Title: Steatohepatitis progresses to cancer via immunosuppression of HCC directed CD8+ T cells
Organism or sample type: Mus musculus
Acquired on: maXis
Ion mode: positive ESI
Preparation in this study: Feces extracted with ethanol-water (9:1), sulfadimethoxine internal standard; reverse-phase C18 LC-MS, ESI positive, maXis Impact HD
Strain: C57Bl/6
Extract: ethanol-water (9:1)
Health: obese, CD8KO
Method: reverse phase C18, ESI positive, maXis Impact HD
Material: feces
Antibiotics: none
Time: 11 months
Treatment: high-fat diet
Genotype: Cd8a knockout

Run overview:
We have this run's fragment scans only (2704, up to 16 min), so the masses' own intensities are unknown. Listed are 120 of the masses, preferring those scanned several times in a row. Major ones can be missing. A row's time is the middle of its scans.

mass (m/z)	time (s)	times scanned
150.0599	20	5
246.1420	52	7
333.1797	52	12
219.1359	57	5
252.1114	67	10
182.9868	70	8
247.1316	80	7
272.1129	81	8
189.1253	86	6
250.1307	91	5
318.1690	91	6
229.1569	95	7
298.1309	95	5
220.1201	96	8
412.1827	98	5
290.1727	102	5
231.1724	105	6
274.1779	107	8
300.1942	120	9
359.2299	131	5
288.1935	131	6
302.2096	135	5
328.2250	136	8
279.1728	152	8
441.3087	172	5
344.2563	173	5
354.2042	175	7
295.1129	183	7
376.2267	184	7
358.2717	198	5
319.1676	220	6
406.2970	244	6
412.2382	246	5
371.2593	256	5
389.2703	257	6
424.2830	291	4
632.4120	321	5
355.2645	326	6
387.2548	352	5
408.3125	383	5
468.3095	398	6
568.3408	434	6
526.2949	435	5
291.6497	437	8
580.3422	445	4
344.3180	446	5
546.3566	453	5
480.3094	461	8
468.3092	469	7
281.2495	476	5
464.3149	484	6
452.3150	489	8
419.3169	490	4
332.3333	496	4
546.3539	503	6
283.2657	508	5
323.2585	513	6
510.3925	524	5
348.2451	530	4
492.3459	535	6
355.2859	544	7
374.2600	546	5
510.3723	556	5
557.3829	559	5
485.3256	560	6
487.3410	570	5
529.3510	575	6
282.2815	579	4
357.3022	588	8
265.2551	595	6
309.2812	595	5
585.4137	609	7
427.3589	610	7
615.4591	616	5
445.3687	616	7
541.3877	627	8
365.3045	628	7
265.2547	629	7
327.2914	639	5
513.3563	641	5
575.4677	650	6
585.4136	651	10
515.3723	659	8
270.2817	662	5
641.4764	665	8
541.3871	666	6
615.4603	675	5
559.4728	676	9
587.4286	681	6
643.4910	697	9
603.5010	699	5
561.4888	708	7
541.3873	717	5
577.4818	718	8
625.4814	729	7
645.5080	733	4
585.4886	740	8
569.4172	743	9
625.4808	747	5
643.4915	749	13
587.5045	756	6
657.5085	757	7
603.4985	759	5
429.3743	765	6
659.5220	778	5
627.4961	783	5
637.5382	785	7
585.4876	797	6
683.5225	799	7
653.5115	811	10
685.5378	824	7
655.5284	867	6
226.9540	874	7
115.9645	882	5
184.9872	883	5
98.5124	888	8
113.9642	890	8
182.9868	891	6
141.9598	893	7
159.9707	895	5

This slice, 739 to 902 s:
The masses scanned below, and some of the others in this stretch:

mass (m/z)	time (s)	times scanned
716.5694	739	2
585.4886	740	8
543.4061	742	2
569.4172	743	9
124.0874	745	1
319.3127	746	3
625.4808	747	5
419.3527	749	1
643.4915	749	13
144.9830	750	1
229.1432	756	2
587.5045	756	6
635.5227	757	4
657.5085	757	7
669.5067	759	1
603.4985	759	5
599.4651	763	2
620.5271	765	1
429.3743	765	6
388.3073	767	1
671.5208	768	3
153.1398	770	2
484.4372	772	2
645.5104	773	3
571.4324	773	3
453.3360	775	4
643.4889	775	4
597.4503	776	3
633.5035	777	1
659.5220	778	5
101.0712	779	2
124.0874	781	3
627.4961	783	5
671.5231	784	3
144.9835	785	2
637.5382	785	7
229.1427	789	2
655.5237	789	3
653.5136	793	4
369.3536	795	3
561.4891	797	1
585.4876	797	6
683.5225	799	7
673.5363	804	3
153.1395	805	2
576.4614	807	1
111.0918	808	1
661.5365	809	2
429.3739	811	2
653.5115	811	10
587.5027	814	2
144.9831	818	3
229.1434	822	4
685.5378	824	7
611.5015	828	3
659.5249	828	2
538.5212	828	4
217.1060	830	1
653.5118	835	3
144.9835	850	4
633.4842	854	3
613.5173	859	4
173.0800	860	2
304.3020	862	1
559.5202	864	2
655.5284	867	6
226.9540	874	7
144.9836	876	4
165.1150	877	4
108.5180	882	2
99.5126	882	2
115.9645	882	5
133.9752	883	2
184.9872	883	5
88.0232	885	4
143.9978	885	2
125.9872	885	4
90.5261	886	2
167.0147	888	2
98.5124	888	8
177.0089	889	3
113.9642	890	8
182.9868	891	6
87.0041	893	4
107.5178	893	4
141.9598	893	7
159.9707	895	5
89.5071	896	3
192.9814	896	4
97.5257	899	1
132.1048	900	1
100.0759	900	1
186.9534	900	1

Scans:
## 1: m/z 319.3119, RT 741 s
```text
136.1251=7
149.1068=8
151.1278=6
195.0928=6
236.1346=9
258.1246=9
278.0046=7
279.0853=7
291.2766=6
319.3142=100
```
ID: Best ion formula, uncertain: C21H39N2+. A better scan would help confirm this.

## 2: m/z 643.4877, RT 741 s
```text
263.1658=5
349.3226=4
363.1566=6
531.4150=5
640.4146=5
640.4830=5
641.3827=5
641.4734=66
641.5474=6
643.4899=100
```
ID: Best ion formula, uncertain: C38H68NaO6+. A better scan would help confirm this.

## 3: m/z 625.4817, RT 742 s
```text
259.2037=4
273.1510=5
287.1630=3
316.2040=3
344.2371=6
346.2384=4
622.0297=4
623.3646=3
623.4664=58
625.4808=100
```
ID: Ion formula C38H66NaO5+; adduct and structure open. This ion alone may not settle the call.

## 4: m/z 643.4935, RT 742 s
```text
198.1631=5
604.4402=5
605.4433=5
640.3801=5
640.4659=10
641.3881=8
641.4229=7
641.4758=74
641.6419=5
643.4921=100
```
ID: Best ion formula, uncertain: C38H68NaO6+. A better scan would help confirm this.

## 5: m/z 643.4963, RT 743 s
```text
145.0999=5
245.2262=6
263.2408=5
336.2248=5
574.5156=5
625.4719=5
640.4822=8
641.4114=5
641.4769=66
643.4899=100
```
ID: Best ion formula, uncertain: C38H68NaO6+. A better scan would help confirm this.

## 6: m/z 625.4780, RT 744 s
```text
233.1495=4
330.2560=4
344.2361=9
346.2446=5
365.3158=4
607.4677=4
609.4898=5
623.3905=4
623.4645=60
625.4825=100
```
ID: Best ion formula, uncertain: C38H66NaO5+. This ion alone may not settle the call.

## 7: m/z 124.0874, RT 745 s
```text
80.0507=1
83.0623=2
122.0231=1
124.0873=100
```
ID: Ion formula C6H10N3+; adduct and structure open. A better scan would help confirm this.

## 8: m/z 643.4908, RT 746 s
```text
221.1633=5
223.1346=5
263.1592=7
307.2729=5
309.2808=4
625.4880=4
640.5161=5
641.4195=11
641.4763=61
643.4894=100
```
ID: Best ion formula, uncertain: C38H68NaO6+. A better scan would help confirm this.

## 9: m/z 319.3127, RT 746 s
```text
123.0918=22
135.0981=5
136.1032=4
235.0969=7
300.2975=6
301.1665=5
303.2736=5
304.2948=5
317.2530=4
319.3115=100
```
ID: Best ion formula, uncertain: C21H39N2+. A better scan would help confirm this.

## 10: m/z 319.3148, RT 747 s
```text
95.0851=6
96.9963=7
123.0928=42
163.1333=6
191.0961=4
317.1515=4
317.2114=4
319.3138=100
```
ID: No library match. Formula: undetermined.

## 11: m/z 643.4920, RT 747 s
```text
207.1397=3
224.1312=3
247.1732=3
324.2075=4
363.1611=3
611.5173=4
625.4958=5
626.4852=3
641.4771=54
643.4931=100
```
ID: Best ion formula, uncertain: C38H68NaO6+. A better scan would help confirm this.

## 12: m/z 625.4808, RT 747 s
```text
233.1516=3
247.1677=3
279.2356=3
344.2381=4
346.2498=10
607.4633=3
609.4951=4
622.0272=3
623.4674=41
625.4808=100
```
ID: Best ion formula, uncertain: C38H66NaO5+. This ion alone may not settle the call.

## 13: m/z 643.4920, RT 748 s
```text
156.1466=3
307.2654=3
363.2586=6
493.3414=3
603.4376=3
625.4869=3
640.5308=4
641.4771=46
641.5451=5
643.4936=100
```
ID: Best ion formula, uncertain: C38H68NaO6+. A better scan would help confirm this.

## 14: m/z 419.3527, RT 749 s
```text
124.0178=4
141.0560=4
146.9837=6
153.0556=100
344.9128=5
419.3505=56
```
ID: Best ion formula, uncertain: C27H47O3+.
Peak formulas, by exact mass:
141.0560 C7H9O3+
153.0556 C8H9O3+
419.3505 C27H47O3+ (precursor)
Structure candidates for C27H46O3 [M+H]+, most likely first:
methyl 4-nonadecoxybenzoate, CCCCCCCCCCCCCCCCCCCOc1ccc(C(=O)OC)cc1 0.13
methyl 3-methyl-4-octadecoxybenzoate, CCCCCCCCCCCCCCCCCCOc1ccc(C(=O)OC)cc1C 0.04
not listed 0.83

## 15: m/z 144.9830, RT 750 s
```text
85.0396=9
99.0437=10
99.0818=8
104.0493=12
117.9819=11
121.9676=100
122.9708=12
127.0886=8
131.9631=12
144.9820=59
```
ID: Likely inorganic or metal-containing ion.

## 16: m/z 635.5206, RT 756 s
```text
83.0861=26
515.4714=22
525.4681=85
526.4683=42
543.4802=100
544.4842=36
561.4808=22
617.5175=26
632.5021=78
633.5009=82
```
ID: Best ion formula, uncertain: C39H71O6+. A better scan would help confirm this.

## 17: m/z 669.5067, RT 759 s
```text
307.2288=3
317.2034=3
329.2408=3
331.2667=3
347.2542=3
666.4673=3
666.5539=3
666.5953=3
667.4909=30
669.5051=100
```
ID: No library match. Formula candidates: C37H69N2O8+ 0.11.

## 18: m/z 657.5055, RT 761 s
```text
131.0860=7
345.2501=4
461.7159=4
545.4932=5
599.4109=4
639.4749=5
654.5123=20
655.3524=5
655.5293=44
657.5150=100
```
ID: Best ion formula, uncertain: C39H70NaO6+. This ion alone may not settle the call.

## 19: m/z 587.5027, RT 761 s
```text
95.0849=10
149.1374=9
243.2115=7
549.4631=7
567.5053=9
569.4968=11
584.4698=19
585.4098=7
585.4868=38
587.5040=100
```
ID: Best ion formula, uncertain: C38H67O4+. A better scan would help confirm this.

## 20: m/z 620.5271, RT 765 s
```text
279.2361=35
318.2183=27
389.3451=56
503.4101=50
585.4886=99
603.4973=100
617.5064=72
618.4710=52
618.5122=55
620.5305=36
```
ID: Best ion formula, uncertain: C38H70NO5+.
Peak formulas, by exact mass:
389.3451 C26H45O2+
503.4101 C32H55O4+
585.4886 C38H65O4+ (H2O + NH3 lost)
603.4973 C38H67O5+ (NH3 lost)
620.5305 C38H70NO5+ (precursor)

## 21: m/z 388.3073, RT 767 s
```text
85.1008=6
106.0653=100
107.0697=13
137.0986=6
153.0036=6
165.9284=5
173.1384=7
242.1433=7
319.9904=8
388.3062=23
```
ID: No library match. Formula candidates: C21H42NO5+ 0.41. Small ions: 85.1008 C6H13+.

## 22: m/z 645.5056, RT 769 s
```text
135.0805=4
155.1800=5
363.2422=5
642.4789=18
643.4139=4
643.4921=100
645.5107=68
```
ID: Best ion formula, uncertain: C40H69O6+. A better scan would help confirm this.

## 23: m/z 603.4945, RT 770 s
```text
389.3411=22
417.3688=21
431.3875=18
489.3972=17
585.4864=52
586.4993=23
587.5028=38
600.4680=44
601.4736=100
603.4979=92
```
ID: Best ion formula, uncertain: C38H67O5+. A better scan would help confirm this.

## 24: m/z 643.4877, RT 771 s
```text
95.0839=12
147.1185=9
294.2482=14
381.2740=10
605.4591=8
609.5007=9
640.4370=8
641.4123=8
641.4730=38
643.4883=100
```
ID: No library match. Formula: undetermined. Losses from the precursor: H2S to 609.5007. Small ions: 147.1185 C11H15+.

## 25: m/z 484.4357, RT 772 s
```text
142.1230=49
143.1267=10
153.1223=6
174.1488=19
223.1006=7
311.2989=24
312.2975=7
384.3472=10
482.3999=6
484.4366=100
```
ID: Best ion formula, uncertain: C29H58NO4+. A better scan would help confirm this.
Peak formulas, by exact mass:
142.1230 C8H16NO+
174.1488 C9H20NO2+
384.3472 C23H46NO3+
484.4366 C29H58NO4+ (precursor)

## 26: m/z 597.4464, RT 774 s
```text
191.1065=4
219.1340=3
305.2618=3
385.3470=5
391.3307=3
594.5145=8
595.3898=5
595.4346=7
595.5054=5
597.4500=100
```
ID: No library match. Formula: undetermined.

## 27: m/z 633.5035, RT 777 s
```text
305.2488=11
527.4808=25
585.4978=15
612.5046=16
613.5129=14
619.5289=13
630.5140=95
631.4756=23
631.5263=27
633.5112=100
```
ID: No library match. Formula: undetermined.

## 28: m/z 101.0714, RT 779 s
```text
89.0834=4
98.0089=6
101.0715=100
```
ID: Best ion formula, uncertain: C4H9N2O+. A better scan would help confirm this.

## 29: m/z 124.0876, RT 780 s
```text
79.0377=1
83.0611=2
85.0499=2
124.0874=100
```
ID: Ion formula C6H10N3+; adduct and structure open. A better scan would help confirm this.

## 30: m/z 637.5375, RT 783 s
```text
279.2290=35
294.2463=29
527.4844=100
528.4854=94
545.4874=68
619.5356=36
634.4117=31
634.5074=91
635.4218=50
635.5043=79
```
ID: Best ion formula, uncertain: C39H73O6+. A better scan would help confirm this. Much of the strong signal is not assigned to this ion.

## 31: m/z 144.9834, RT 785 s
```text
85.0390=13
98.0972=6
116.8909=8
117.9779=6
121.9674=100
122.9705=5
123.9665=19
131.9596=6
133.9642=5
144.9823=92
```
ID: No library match. Formula: undetermined.

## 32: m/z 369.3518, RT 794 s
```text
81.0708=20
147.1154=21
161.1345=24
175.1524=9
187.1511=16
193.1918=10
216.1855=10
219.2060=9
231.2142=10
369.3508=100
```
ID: Ion formula C27H45+; adduct and structure open.

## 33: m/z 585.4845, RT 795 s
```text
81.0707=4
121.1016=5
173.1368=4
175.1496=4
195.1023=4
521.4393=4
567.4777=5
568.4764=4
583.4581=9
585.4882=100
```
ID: Best ion formula, uncertain: C38H65O4+. A better scan would help confirm this.

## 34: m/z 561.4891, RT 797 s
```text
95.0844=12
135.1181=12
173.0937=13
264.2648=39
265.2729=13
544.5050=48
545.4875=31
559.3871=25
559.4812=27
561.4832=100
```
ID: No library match. Formula: undetermined. Small ions: 135.1181 C10H15+.

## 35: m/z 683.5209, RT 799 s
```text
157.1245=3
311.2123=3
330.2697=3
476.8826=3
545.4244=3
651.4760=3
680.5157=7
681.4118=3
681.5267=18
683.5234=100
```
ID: Best ion formula, uncertain: C43H71O6+. A better scan would help confirm this.

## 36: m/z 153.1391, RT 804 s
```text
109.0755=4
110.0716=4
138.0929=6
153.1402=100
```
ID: Best ion formula, uncertain: C9H17N2+.

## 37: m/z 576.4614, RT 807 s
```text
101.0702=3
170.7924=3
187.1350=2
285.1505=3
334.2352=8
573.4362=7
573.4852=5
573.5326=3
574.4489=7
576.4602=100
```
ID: Best ion formula, uncertain: C33H63NNaO5+. This ion alone may not settle the call.

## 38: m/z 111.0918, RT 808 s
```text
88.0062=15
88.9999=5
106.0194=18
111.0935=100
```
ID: Best ion formula, uncertain: C6H11N2+. A better scan would help confirm this.

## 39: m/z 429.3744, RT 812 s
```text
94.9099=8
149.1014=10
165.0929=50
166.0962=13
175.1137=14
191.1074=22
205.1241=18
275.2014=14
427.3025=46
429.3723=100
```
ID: Ion formula C29H49O2+; adduct and structure open.

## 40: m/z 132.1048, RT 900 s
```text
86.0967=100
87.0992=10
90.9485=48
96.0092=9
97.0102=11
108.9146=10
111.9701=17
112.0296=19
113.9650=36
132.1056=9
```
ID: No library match. Formula: undetermined.

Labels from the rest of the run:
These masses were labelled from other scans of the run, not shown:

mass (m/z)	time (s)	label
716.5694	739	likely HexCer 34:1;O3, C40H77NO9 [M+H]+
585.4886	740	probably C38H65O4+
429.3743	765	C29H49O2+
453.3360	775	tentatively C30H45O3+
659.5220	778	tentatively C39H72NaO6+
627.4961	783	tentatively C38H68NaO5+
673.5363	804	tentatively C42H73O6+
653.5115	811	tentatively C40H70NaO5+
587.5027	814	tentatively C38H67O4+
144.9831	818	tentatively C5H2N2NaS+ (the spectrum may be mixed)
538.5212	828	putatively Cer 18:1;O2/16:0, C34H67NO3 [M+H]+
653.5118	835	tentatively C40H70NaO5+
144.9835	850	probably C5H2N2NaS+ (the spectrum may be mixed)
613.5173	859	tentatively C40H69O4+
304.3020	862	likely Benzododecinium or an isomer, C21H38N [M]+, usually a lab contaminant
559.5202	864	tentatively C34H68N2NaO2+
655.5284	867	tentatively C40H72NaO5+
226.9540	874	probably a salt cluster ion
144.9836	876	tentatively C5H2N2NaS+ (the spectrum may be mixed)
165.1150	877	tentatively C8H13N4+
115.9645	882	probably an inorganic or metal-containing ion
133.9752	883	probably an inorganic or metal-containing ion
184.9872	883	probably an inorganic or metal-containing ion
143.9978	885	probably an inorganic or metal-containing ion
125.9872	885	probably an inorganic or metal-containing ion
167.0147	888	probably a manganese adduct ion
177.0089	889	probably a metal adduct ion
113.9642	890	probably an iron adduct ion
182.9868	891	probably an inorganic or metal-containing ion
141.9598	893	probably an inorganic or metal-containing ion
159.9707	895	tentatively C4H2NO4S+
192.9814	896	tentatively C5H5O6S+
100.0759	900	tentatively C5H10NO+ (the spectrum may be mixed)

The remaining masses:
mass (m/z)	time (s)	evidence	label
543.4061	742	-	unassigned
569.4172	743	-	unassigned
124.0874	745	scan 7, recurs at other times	probably C6H10N3+ (perhaps background, or a peak's tail)
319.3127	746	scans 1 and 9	tentatively C21H39N2+
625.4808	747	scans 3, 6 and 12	probably C38H66NaO5+
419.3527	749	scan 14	tentatively C27H47O3+
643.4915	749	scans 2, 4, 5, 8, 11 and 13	tentatively C38H68NaO6+
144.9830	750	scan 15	probably an inorganic or metal-containing ion
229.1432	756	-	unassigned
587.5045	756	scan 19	tentatively C38H67O4+
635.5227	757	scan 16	tentatively C39H71O6+
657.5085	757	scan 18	tentatively C39H70NaO6+
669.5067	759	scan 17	unassigned
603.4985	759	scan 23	tentatively C38H67O5+
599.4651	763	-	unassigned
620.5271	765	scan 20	tentatively C38H70NO5+
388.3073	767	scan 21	unassigned
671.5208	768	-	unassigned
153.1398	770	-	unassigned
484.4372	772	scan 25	tentatively C29H58NO4+
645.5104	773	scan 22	tentatively C40H69O6+
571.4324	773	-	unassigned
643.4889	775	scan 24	unassigned
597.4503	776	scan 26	unassigned
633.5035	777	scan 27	unassigned
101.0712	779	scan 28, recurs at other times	tentatively C4H9N2O+ (perhaps background, or a peak's tail)
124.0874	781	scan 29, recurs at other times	probably C6H10N3+ (perhaps background, or a peak's tail)
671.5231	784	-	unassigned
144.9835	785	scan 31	unassigned
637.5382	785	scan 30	tentatively C39H73O6+ (the spectrum may be mixed)
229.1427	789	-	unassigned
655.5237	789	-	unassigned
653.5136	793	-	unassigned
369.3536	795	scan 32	probably C27H45+
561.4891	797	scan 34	unassigned
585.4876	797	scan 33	tentatively C38H65O4+
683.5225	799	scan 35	tentatively C43H71O6+
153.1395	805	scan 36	tentatively C9H17N2+
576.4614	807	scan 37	tentatively C33H63NNaO5+
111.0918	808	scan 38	tentatively C6H11N2+
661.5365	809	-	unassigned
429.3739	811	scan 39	probably C29H49O2+
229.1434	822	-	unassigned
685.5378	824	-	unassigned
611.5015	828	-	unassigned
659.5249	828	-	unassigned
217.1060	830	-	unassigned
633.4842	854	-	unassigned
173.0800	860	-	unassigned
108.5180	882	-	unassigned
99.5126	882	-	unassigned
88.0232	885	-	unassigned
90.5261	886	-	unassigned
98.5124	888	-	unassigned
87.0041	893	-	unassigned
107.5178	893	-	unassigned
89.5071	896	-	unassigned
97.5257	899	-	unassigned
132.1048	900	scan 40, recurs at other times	unassigned (perhaps background, or a peak's tail)
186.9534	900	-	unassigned